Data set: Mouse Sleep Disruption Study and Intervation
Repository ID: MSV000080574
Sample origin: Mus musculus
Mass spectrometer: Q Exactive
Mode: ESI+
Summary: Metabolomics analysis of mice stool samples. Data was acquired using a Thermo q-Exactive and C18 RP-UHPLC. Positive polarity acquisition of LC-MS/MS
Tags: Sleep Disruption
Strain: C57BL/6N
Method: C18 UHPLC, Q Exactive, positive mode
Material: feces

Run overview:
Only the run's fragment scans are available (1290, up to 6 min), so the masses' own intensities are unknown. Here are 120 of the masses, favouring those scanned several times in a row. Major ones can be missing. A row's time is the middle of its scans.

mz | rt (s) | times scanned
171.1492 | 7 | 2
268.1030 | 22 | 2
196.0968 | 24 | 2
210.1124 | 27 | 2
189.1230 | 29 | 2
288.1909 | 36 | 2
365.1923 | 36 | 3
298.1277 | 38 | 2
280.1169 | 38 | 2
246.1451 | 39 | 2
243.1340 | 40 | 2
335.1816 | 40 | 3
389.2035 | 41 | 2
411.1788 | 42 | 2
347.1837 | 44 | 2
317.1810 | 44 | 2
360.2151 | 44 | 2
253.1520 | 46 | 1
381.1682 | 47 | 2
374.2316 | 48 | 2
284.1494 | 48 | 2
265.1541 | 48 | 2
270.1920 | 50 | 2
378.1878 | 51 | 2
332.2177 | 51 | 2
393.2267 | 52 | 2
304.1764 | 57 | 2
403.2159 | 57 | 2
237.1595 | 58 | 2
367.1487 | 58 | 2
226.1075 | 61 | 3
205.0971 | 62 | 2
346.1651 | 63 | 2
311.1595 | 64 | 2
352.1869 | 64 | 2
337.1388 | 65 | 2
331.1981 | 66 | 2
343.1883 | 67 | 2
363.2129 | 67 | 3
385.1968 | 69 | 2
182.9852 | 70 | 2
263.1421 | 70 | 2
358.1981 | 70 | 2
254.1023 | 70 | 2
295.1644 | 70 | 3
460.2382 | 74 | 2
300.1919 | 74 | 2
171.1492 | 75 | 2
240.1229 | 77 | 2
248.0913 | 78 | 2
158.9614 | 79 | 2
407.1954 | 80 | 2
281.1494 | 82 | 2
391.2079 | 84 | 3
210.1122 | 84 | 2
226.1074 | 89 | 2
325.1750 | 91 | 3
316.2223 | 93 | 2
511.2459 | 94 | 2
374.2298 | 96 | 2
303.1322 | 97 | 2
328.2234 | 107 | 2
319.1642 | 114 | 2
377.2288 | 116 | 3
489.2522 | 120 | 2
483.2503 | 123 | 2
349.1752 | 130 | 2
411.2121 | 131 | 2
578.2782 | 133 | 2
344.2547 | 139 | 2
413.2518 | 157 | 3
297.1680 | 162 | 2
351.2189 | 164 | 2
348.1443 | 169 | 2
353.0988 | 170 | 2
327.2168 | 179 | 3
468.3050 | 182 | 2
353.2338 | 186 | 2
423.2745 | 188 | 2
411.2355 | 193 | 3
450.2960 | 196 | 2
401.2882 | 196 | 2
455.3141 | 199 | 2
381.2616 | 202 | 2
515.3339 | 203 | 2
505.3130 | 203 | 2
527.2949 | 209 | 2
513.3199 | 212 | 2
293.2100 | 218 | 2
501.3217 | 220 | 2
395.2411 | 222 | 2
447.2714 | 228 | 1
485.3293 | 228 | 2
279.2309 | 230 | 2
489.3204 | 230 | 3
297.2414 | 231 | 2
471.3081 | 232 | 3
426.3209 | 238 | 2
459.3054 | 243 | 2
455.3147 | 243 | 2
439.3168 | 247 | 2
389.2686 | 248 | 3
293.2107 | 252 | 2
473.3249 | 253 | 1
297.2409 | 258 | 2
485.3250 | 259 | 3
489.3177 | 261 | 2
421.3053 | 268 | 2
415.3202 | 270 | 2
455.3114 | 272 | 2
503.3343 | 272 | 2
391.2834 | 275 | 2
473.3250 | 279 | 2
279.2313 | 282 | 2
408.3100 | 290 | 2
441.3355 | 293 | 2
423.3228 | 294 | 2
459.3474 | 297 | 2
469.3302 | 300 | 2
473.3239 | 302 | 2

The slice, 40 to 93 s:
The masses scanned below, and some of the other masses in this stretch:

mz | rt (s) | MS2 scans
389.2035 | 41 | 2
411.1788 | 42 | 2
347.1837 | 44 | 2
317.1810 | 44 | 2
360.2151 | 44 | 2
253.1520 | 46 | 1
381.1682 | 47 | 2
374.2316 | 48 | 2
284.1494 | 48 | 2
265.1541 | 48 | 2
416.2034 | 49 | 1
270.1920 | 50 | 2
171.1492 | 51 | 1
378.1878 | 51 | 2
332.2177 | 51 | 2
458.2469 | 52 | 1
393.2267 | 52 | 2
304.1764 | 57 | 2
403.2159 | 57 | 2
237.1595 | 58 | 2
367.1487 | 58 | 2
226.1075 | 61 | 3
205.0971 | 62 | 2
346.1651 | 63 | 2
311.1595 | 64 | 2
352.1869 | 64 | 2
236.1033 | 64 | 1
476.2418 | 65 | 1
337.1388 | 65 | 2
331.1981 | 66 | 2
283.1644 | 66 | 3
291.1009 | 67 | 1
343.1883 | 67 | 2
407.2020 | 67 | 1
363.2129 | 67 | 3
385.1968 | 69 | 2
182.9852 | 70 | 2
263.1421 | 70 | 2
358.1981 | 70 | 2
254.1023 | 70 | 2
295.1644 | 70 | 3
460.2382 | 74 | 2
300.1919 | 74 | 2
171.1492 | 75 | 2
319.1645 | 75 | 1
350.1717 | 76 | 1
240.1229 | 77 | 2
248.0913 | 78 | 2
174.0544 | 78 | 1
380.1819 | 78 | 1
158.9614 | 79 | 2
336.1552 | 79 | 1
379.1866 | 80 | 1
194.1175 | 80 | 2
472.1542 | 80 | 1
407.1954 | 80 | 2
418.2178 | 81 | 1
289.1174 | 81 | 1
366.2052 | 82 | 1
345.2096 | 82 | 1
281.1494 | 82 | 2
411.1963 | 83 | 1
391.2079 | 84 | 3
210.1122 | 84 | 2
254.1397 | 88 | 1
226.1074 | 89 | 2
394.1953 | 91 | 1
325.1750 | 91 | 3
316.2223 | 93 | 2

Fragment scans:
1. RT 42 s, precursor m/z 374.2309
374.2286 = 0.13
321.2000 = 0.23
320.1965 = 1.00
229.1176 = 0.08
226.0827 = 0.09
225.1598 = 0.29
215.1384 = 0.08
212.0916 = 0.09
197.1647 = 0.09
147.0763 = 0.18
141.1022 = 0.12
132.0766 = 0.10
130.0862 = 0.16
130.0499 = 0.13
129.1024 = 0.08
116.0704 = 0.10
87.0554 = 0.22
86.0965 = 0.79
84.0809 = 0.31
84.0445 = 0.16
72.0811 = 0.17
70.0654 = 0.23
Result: Low-mass fragments fit 130.0499 C5H8NO3+, 116.0704 C5H10NO2+, 87.0554 C3H7N2O+, 86.0965 C5H12N+, 84.0809 C5H10N+, 84.0445 C4H6NO+, 72.0811 C4H10N+, 70.0654 C4H8N+.

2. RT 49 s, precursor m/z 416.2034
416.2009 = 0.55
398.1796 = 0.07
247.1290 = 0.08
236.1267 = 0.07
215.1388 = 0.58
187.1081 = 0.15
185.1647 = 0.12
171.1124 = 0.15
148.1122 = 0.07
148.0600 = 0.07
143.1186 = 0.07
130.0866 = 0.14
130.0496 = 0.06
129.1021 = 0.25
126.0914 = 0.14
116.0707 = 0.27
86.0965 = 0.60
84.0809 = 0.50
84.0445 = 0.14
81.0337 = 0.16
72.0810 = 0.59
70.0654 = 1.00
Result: Low-mass fragments fit 148.1122 C10H14N+, 143.1186 C7H15N2O+, 130.0496 C5H8NO3+, 116.0707 C5H10NO2+, 86.0965 C5H12N+, 84.0809 C5H10N+, 84.0445 C4H6NO+, 72.0810 C4H10N+, 70.0654 C4H8N+.

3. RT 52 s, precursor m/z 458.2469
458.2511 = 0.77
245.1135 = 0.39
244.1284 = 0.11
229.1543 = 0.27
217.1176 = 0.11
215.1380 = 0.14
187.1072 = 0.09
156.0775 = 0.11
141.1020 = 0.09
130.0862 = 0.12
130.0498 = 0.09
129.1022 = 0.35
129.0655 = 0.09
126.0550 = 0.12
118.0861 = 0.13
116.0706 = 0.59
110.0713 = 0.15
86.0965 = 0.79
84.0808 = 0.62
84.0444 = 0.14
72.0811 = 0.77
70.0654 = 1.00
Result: Low-mass fragments fit 130.0498 C5H8NO3+, 118.0861 C5H12NO2+, 116.0706 C5H10NO2+, 86.0965 C5H12N+, 84.0808 C5H10N+, 84.0444 C4H6NO+, 72.0811 C4H10N+, 70.0654 C4H8N+.

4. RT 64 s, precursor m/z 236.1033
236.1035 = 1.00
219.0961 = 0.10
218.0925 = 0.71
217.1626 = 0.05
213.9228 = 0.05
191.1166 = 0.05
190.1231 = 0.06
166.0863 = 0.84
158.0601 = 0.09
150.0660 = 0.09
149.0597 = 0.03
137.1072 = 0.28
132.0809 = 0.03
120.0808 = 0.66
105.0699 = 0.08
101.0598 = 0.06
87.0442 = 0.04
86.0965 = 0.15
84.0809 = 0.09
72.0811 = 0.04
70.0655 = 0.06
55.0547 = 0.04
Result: Best ion formula, uncertain: C11H14N3O3+.
Peak assignments:
  m/z 55.0547 C4H7+
  m/z 70.0655 C4H8N+
  m/z 72.0811 C4H10N+
  m/z 84.0809 C5H10N+
  m/z 87.0442 C4H7O2+
  m/z 101.0598 C5H9O2+
  m/z 105.0699 C8H9+
  m/z 132.0809 C9H10N+
  m/z 137.1072 C8H13N2+ loss of C3HNO3
  m/z 149.0597 C9H9O2+ loss of C2H5N3O
  m/z 150.0660 C7H8N3O+ loss of C4H6O2
  m/z 158.0601 C10H8NO+ loss of CH6N2O2
  m/z 166.0863 C9H12NO2+ loss of C2H2N2O
  m/z 218.0925 C11H12N3O2+ loss of H2O
  m/z 236.1035 C11H14N3O3+ precursor

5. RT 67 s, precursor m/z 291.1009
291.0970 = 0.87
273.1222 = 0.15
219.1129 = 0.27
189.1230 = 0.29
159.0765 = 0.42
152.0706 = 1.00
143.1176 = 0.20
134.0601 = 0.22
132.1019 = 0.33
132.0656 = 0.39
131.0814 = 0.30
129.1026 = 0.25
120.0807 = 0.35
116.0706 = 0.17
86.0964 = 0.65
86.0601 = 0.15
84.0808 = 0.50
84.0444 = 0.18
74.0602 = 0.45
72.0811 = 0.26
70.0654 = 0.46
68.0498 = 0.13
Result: Tentative formulas, best first: C11H19N2O5S+ 0.59. The first would be C11H18N2O5S as [M+H]+. Assuming C11H19N2O5S+: assigned ions: 189.1230 C8H17N2O3+, 159.0765 C6H11N2O3+, 152.0706 C8H10NO2+, 143.1176 C7H15N2O+, 134.0601 C8H8NO+, 132.1019 C6H14NO2+, 132.0656 C5H10NO3+, 131.0814 C5H11N2O2+, 116.0706 C5H10NO2+, 86.0964 C5H12N+, 86.0601 C4H8NO+, 84.0808 C5H10N+, 84.0444 C4H6NO+, 74.0602 C3H8NO+, 72.0811 C4H10N+, 70.0654 C4H8N+, 68.0498 C4H6N+.

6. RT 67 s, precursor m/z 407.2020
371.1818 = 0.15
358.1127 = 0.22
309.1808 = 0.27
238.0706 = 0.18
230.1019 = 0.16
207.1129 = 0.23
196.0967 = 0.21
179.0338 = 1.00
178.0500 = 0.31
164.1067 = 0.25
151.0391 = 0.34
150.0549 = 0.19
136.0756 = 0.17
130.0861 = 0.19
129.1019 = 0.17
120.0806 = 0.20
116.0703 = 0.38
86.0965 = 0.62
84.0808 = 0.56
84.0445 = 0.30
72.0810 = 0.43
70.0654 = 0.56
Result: Neutral losses: 2 H2O to 371.1818. Low-mass fragments fit 116.0703 C5H10NO2+, 86.0965 C5H12N+, 84.0808 C5H10N+, 84.0445 C4H6NO+, 72.0810 C4H10N+, 70.0654 C4H8N+.

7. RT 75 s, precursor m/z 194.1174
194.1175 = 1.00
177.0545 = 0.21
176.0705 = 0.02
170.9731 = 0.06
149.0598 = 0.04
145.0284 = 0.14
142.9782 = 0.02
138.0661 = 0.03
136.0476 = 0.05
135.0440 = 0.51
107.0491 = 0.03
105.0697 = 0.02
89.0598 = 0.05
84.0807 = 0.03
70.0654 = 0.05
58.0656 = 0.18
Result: Best ion formula, uncertain: C11H16NO2+.
Candidates for C11H16NO2 [M]+, with the chance of each:
  0.16 (4-carboxyphenyl)methyl-trimethylazanium, C[N+](C)(C)Cc1ccc(C(=O)O)cc1
  0.84 something else
Peak assignments:
  m/z 58.0656 C3H8N+
  m/z 70.0654 C4H8N+
  m/z 84.0807 C5H10N+
  m/z 105.0697 C8H9+ loss of C3H7NO2
  m/z 107.0491 C7H7O+ loss of C4H9NO
  m/z 135.0440 C8H7O2+ loss of C3H9N
  m/z 149.0598 C9H9O2+ loss of C2H7N
  m/z 194.1175 C11H16NO2+ precursor

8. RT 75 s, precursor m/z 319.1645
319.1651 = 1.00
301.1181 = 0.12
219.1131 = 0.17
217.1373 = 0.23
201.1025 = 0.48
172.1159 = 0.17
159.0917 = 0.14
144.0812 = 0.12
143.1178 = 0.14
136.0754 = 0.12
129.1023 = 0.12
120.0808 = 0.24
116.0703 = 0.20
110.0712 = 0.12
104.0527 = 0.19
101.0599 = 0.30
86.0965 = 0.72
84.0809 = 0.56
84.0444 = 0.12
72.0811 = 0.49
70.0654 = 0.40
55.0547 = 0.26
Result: Best ion formula, uncertain: C17H23N2O4+.
Peak assignments:
  m/z 55.0547 C4H7+
  m/z 70.0654 C4H8N+
  m/z 72.0811 C4H10N+
  m/z 84.0444 C4H6NO+
  m/z 84.0809 C5H10N+
  m/z 86.0965 C5H12N+
  m/z 101.0599 C5H9O2+
  m/z 116.0703 C5H10NO2+
  m/z 136.0754 C8H10NO+
  m/z 143.1178 C7H15N2O+
  m/z 144.0812 C10H10N+
  m/z 159.0917 C10H11N2+
  m/z 201.1025 C12H13N2O+
  m/z 219.1131 C12H15N2O2+
  m/z 319.1651 C17H23N2O4+ precursor

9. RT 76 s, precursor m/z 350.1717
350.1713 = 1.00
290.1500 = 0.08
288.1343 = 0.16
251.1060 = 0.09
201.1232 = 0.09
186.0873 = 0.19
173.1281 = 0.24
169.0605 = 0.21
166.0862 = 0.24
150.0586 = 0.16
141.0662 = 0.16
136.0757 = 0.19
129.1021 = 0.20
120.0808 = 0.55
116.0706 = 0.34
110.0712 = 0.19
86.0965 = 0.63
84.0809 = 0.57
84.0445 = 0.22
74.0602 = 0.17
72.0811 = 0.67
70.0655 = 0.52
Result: C14H28N3O5S+; most likely C14H27N3O5S as [M+H]+. No structure assigned.
Candidates for C14H27N3O5S [M+H]+, with the chance of each:
  0.17 Val-Thr-Met, CSCCC(NC(=O)C(NC(=O)C(N)C(C)C)C(C)O)C(=O)O
  0.83 something else
Peak assignments:
  m/z 70.0655 C4H8N+
  m/z 72.0811 C4H10N+
  m/z 74.0602 C3H8NO+
  m/z 84.0445 C4H6NO+
  m/z 84.0809 C5H10N+
  m/z 86.0965 C5H12N+
  m/z 110.0712 C5H8N3+
  m/z 116.0706 C5H10NO2+
  m/z 136.0757 C8H10NO+
  m/z 141.0662 C6H9N2O2+
  m/z 150.0586 C5H12NO2S+
  m/z 166.0862 C9H12NO2+
  m/z 169.0605 C7H9N2O3+
  m/z 173.1281 C8H17N2O2+
  m/z 186.0873 C7H12N3O3+
  m/z 201.1232 C9H17N2O3+
  m/z 251.1060 C9H19N2O4S+ loss of C5H9NO
  m/z 350.1713 C14H28N3O5S+ precursor

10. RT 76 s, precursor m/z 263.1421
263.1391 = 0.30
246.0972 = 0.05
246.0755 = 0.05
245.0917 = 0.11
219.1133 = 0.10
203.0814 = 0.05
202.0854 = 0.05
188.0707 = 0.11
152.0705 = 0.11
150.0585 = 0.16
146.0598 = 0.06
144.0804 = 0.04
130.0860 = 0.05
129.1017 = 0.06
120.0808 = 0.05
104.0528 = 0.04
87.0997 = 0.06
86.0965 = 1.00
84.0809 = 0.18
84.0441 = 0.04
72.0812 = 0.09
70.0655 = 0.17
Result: Likely Leu-met, CSCCC(NC(=O)C(N)CC(C)C)C(=O)O or a close isomer (C11H22N2O3S, [M+H]+). Class: Carboxylic acids and derivatives.
Candidates for C11H22N2O3S [M+H]+, with the chance of each:
  0.27 Leu-met, CSCCC(NC(=O)C(N)CC(C)C)C(=O)O
  0.06 H-Ile-Met-OH, CCC(C)C(N)C(=O)NC(CCSC)C(=O)O
  0.67 something else
Peak assignments:
  m/z 70.0655 C4H8N+
  m/z 72.0812 C4H10N+
  m/z 84.0441 C4H6NO+
  m/z 84.0809 C5H10N+
  m/z 86.0965 C5H12N+
  m/z 104.0528 C4H10NS+
  m/z 130.0860 C6H12NO2+
  m/z 144.0804 C10H10N+
  m/z 150.0585 C5H12NO2S+
  m/z 152.0705 C8H10NO2+
  m/z 263.1391 C11H23N2O3S+ precursor

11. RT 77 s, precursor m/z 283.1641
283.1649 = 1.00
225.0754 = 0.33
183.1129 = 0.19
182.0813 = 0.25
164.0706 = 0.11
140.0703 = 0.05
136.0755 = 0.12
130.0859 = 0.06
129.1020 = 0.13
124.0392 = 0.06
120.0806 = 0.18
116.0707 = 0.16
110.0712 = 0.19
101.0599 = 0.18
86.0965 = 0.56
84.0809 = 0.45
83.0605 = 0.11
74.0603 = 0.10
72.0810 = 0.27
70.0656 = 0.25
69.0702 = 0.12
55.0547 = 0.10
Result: Best ion formula, uncertain: C14H23N2O4+. This ion alone may not settle the call.
Peak assignments:
  m/z 55.0547 C4H7+
  m/z 69.0702 C5H9+
  m/z 70.0656 C4H8N+
  m/z 72.0810 C4H10N+
  m/z 74.0603 C3H8NO+
  m/z 83.0605 C4H7N2+
  m/z 84.0809 C5H10N+
  m/z 86.0965 C5H12N+
  m/z 101.0599 C5H9O2+
  m/z 116.0707 C5H10NO2+
  m/z 124.0392 C6H6NO2+
  m/z 130.0859 C6H12NO2+
  m/z 136.0755 C8H10NO+
  m/z 140.0703 C7H10NO2+
  m/z 164.0706 C9H10NO2+
  m/z 182.0813 C9H12NO3+
  m/z 183.1129 C9H15N2O2+
  m/z 283.1649 C14H23N2O4+ precursor

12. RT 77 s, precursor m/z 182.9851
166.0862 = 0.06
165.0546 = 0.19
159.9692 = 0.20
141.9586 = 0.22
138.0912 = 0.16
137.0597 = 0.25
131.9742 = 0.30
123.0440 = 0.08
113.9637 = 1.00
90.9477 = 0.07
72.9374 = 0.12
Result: Reads as inorganic or metal-containing ion.

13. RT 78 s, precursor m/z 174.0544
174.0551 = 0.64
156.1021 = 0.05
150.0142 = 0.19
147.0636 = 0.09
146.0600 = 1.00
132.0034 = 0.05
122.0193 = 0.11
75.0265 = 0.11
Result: C10H8NO2+; most likely C10H7NO2 as [M+H]+. No structure assigned. A better scan would help confirm this.
Candidates for C10H7NO2 [M+H]+, with the chance of each:
  0.39 2-quinolinecarboxylic acid, O=C(O)c1ccc2ccccc2n1
  0.61 something else
Peak assignments:
  m/z 146.0600 C9H8NO+ loss of CO
  m/z 174.0551 C10H8NO2+ precursor

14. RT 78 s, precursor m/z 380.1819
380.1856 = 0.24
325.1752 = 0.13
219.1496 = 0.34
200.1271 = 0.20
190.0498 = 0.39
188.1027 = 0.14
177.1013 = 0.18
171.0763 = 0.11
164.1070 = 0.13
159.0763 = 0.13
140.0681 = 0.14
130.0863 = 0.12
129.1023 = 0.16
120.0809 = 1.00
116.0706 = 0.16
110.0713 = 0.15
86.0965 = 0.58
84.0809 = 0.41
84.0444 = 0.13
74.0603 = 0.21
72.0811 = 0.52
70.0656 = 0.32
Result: C18H26N3O6+; most likely C18H25N3O6 as [M+H]+. No structure assigned.
Candidates for C18H25N3O6 [M+H]+, with the chance of each:
  0.10 Val-Phe-Asp, CC(C)C(N)C(=O)NC(Cc1ccccc1)C(=O)NC(CC(=O)O)C(=O)O
  0.90 something else
Peak assignments:
  m/z 70.0656 C4H8N+
  m/z 72.0811 C4H10N+
  m/z 74.0603 C3H8NO+
  m/z 84.0444 C4H6NO+
  m/z 84.0809 C5H10N+
  m/z 86.0965 C5H12N+
  m/z 110.0713 C5H8N3+
  m/z 116.0706 C5H10NO2+
  m/z 130.0863 C6H12NO2+
  m/z 159.0763 C6H11N2O3+
  m/z 164.1070 C10H14NO+
  m/z 171.0763 C7H11N2O3+
  m/z 177.1013 C10H13N2O+
  m/z 188.1027 C7H14N3O3+
  m/z 190.0498 C10H8NO3+
  m/z 200.1271 C10H18NO3+
  m/z 219.1496 C13H19N2O+
  m/z 325.1752 C16H25N2O5+ loss of C2HNO
  m/z 380.1856 C18H26N3O6+ precursor

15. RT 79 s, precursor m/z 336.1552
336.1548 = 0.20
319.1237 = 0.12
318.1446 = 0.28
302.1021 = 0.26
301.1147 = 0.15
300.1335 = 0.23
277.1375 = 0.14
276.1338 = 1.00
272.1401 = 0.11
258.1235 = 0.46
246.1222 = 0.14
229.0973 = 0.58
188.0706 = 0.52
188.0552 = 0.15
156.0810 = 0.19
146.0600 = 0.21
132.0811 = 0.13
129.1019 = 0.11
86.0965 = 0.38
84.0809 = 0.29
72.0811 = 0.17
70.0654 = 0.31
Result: Best ion formula, uncertain: C13H26N3O5S+. A better scan would help confirm this.

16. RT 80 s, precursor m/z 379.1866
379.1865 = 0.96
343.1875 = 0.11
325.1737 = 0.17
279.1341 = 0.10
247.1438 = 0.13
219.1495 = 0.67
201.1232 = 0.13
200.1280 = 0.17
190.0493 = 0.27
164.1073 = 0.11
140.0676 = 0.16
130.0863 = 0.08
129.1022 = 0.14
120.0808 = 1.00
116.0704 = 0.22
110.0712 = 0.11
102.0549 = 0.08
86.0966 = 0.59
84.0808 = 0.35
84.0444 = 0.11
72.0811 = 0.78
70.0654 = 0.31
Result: Neutral losses: C5H8O4 to 247.1438. Low-mass fragments fit 116.0704 C5H10NO2+, 102.0549 C4H8NO2+, 86.0966 C5H12N+, 84.0808 C5H10N+, 84.0444 C4H6NO+, 72.0811 C4H10N+, 70.0654 C4H8N+. Tentative formulas, best first: C19H27N2O6+ 0.23.

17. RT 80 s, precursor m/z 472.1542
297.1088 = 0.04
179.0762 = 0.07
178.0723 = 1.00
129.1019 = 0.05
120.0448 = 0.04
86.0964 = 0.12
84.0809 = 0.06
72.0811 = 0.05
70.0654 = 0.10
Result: Best ion formula, uncertain: C20H22N7O7+. A better scan would help confirm this.
Candidates for C20H21N7O7 [M+H]+, with the chance of each:
  0.41 10-Formyldihydrofolate, Nc1nc2c(c(=O)[nH]1)N=C(CN(C=O)c1ccc(C(=O)NC(CCC(=O)O)C(=O)O)cc1)CN2
  0.05 Nc1nc2c(c(=O)[nH]1)N=C(CNc1ccc(C(=O)NC(CCC(=O)OC=O)C(=O)O)cc1)CN2
  0.03 Nc1nc2c(c(=O)[nH]1)N(C=O)C(CNc1ccc(C(=O)NC(CCC(=O)O)C(=O)O)cc1)C=N2
  0.03 Nc1nc2c(c(=O)[nH]1)N=C(CNc1ccc(C(=O)N(C=O)C(CCC(=O)O)C(=O)O)cc1)CN2
  0.48 something else
Peak assignments:
  m/z 70.0654 C4H8N+
  m/z 72.0811 C4H10N+
  m/z 84.0809 C5H10N+
  m/z 86.0964 C5H12N+
  m/z 120.0448 C7H6NO+

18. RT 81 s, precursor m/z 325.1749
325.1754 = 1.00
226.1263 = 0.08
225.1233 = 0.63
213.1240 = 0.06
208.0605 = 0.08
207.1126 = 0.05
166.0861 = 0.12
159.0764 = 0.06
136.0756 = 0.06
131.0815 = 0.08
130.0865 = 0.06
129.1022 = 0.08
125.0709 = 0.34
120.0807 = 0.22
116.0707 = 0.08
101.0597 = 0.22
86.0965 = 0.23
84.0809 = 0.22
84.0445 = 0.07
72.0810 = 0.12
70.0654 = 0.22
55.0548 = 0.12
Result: Best ion formula, uncertain: C16H25N2O5+. This spectrum alone may not be enough to confirm it.
Peak assignments:
  m/z 55.0548 C4H7+
  m/z 70.0654 C4H8N+
  m/z 72.0810 C4H10N+
  m/z 84.0445 C4H6NO+
  m/z 84.0809 C5H10N+
  m/z 86.0965 C5H12N+
  m/z 101.0597 C5H9O2+
  m/z 116.0707 C5H10NO2+
  m/z 125.0709 C6H9N2O+
  m/z 130.0865 C6H12NO2+
  m/z 131.0815 C5H11N2O2+
  m/z 136.0756 C8H10NO+
  m/z 159.0764 C6H11N2O3+
  m/z 166.0861 C9H12NO2+
  m/z 207.1126 C11H15N2O2+
  m/z 208.0605 C10H10NO4+
  m/z 213.1240 C10H17N2O3+
  m/z 225.1233 C11H17N2O3+
  m/z 325.1754 C16H25N2O5+ precursor

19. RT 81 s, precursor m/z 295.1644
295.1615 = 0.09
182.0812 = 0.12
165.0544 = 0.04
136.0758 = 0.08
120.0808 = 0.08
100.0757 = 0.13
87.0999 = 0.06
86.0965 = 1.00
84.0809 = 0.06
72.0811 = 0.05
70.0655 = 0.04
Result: C15H23N2O4+; most likely C15H22N2O4 as [M+H]+. No structure assigned. Class: Carboxylic acids and derivatives.
Candidates for C15H22N2O4 [M+H]+, with the chance of each:
  0.27 Ile-Tyr, CCC(C)C(N)C(=O)NC(Cc1ccc(O)cc1)C(=O)O
  0.11 H-Leu-Tyr-OH, CC(C)CC(N)C(=O)NC(Cc1ccc(O)cc1)C(=O)O
  0.62 something else
Peak assignments:
  m/z 70.0655 C4H8N+
  m/z 72.0811 C4H10N+
  m/z 84.0809 C5H10N+
  m/z 86.0965 C5H12N+
  m/z 100.0757 C5H10NO+
  m/z 136.0758 C8H10NO+
  m/z 165.0544 C9H9O3+
  m/z 182.0812 C9H12NO3+

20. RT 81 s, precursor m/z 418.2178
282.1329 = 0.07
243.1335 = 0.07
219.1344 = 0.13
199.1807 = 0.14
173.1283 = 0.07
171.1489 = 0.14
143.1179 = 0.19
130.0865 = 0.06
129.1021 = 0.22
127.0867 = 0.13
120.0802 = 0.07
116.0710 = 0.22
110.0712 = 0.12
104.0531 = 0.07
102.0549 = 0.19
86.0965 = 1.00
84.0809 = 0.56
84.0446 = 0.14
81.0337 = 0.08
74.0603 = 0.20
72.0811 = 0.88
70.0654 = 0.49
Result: Low-mass fragments fit 116.0710 C5H10NO2+, 102.0549 C4H8NO2+, 86.0965 C5H12N+, 84.0809 C5H10N+, 84.0446 C4H6NO+, 74.0603 C3H8NO+, 72.0811 C4H10N+, 70.0654 C4H8N+. Tentative formulas, best first: C18H32N3O8+ 0.18.

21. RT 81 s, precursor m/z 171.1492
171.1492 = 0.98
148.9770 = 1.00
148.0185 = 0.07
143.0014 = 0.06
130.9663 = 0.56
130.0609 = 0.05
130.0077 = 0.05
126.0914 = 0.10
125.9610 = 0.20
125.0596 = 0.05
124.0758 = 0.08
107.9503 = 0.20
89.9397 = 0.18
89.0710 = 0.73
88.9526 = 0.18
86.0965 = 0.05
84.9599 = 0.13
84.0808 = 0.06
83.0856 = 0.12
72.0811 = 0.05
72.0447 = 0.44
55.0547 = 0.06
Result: Best ion formula, uncertain: C9H19N2O+. Some main peaks are unassigned, so the spectrum may be mixed.

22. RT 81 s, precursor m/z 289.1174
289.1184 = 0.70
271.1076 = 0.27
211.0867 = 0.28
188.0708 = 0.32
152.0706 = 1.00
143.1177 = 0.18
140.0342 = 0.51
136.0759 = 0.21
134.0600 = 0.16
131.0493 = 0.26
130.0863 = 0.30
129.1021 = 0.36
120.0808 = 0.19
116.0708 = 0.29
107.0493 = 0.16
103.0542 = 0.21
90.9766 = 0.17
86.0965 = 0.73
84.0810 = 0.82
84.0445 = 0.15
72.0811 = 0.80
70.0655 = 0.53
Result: Best ion formula, uncertain: C15H17N2O4+.
Peak assignments:
  m/z 70.0655 C4H8N+
  m/z 72.0811 C4H10N+
  m/z 84.0445 C4H6NO+
  m/z 84.0810 C5H10N+
  m/z 86.0965 C5H12N+
  m/z 103.0542 C8H7+
  m/z 107.0493 C7H7O+
  m/z 116.0708 C5H10NO2+
  m/z 130.0863 C6H12NO2+
  m/z 131.0493 C9H7O+
  m/z 134.0600 C8H8NO+
  m/z 136.0759 C8H10NO+
  m/z 140.0342 C6H6NO3+
  m/z 152.0706 C8H10NO2+
  m/z 188.0708 C11H10NO2+
  m/z 211.0867 C13H11N2O+ loss of C2H6O3
  m/z 271.1076 C15H15N2O3+ loss of H2O
  m/z 289.1184 C15H17N2O4+ precursor

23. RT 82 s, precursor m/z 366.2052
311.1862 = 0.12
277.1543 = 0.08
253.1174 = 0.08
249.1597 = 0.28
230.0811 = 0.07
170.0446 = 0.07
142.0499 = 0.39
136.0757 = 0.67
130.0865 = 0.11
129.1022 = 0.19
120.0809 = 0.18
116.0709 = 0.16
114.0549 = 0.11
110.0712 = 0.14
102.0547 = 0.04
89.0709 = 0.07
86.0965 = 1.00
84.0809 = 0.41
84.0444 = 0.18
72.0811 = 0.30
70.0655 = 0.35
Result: Low-mass fragments fit 142.0499 C6H8NO3+, 116.0709 C5H10NO2+, 114.0549 C5H8NO2+, 89.0709 C3H9N2O+, 86.0965 C5H12N+, 84.0809 C5H10N+, 84.0444 C4H6NO+, 72.0811 C4H10N+, 70.0655 C4H8N+. Tentative formulas, best first: C15H32N3O5S+ 0.11.

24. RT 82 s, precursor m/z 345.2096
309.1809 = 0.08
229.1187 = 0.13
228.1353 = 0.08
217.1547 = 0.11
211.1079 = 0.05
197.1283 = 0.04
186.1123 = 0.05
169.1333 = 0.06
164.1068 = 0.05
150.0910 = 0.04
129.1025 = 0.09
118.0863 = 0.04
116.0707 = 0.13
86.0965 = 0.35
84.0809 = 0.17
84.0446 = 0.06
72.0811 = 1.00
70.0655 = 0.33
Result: Low-mass fragments fit 116.0707 C5H10NO2+, 86.0965 C5H12N+, 84.0809 C5H10N+, 84.0446 C4H6NO+, 72.0811 C4H10N+, 70.0655 C4H8N+.

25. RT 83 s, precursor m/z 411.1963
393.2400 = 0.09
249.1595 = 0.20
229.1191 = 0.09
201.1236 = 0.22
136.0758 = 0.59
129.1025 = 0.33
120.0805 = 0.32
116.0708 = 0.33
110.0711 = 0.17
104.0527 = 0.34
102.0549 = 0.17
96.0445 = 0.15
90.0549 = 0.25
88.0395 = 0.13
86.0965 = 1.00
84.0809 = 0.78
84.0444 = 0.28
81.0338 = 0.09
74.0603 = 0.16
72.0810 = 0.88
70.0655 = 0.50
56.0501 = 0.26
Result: Best ion formula, uncertain: C19H28N3O7+. What was isolated is the M+1 isotope of that ion.

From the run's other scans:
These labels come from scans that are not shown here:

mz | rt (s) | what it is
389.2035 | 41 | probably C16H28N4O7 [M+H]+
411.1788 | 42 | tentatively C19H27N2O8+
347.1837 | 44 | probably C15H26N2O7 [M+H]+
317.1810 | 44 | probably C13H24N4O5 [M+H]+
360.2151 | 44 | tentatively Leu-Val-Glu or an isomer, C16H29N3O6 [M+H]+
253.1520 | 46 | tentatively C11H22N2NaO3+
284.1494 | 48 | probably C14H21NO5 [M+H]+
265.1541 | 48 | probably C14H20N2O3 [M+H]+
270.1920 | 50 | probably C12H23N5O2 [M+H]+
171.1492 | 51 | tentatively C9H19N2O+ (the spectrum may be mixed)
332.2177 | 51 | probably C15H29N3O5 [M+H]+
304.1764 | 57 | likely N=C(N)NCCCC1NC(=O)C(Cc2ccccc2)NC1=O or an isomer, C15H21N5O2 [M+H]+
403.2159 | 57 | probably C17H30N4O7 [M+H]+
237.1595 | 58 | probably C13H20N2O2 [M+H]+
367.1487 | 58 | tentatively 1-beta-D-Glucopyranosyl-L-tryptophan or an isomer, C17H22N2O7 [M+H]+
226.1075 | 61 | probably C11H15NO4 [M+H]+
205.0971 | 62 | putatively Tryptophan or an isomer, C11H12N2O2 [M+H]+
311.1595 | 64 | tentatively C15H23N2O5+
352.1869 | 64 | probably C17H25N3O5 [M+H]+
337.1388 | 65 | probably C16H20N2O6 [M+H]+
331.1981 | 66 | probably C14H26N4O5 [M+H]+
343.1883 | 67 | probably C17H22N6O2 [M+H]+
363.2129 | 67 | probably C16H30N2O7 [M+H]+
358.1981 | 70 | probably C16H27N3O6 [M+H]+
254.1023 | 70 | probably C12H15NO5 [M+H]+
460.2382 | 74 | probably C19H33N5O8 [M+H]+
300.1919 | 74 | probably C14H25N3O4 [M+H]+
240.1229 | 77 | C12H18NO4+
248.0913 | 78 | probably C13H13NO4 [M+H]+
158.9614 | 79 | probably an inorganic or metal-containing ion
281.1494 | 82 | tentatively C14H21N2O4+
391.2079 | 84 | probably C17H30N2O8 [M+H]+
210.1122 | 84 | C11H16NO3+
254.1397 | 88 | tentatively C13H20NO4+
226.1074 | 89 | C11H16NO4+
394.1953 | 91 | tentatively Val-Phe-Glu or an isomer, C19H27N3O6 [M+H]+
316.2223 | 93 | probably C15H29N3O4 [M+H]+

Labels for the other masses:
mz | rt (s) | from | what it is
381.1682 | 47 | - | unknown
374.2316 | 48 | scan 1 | unknown
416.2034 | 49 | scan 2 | unknown
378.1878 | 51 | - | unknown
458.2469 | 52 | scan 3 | unknown
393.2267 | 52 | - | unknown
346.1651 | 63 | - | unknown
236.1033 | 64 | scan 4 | tentatively C11H14N3O3+
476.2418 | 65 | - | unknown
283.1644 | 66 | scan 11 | tentatively C14H23N2O4+
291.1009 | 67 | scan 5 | unknown
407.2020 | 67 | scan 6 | unknown
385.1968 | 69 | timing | probably [M+Na]+ of the molecule that gives 363.2129 (C16H30N2O7)
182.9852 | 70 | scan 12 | probably an inorganic or metal-containing ion
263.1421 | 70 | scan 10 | likely Leu-met or an isomer, C11H22N2O3S [M+H]+
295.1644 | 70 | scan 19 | probably C15H22N2O4 [M+H]+
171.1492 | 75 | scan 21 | tentatively C9H19N2O+ (the spectrum may be mixed)
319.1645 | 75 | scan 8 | tentatively C17H23N2O4+
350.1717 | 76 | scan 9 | probably C14H27N3O5S [M+H]+
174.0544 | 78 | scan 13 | probably C10H7NO2 [M+H]+
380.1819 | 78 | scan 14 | probably C18H25N3O6 [M+H]+
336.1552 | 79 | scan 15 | tentatively C13H26N3O5S+
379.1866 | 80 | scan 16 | unknown
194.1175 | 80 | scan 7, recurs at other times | tentatively C11H16NO2+ (perhaps background, or a peak's tail)
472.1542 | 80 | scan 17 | tentatively C20H22N7O7+
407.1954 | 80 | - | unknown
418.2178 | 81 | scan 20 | unknown
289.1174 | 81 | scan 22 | tentatively C15H17N2O4+
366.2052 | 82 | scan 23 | unknown
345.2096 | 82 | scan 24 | unknown
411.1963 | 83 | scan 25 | perhaps an isotope peak of C19H28N3O7+
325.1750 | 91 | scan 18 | tentatively C16H25N2O5+

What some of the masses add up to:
- At 67 s, 2 masses probably come from one molecule, C16H30N2O7: 363.2129 [M+H]+ and 385.1968 [M+Na]+.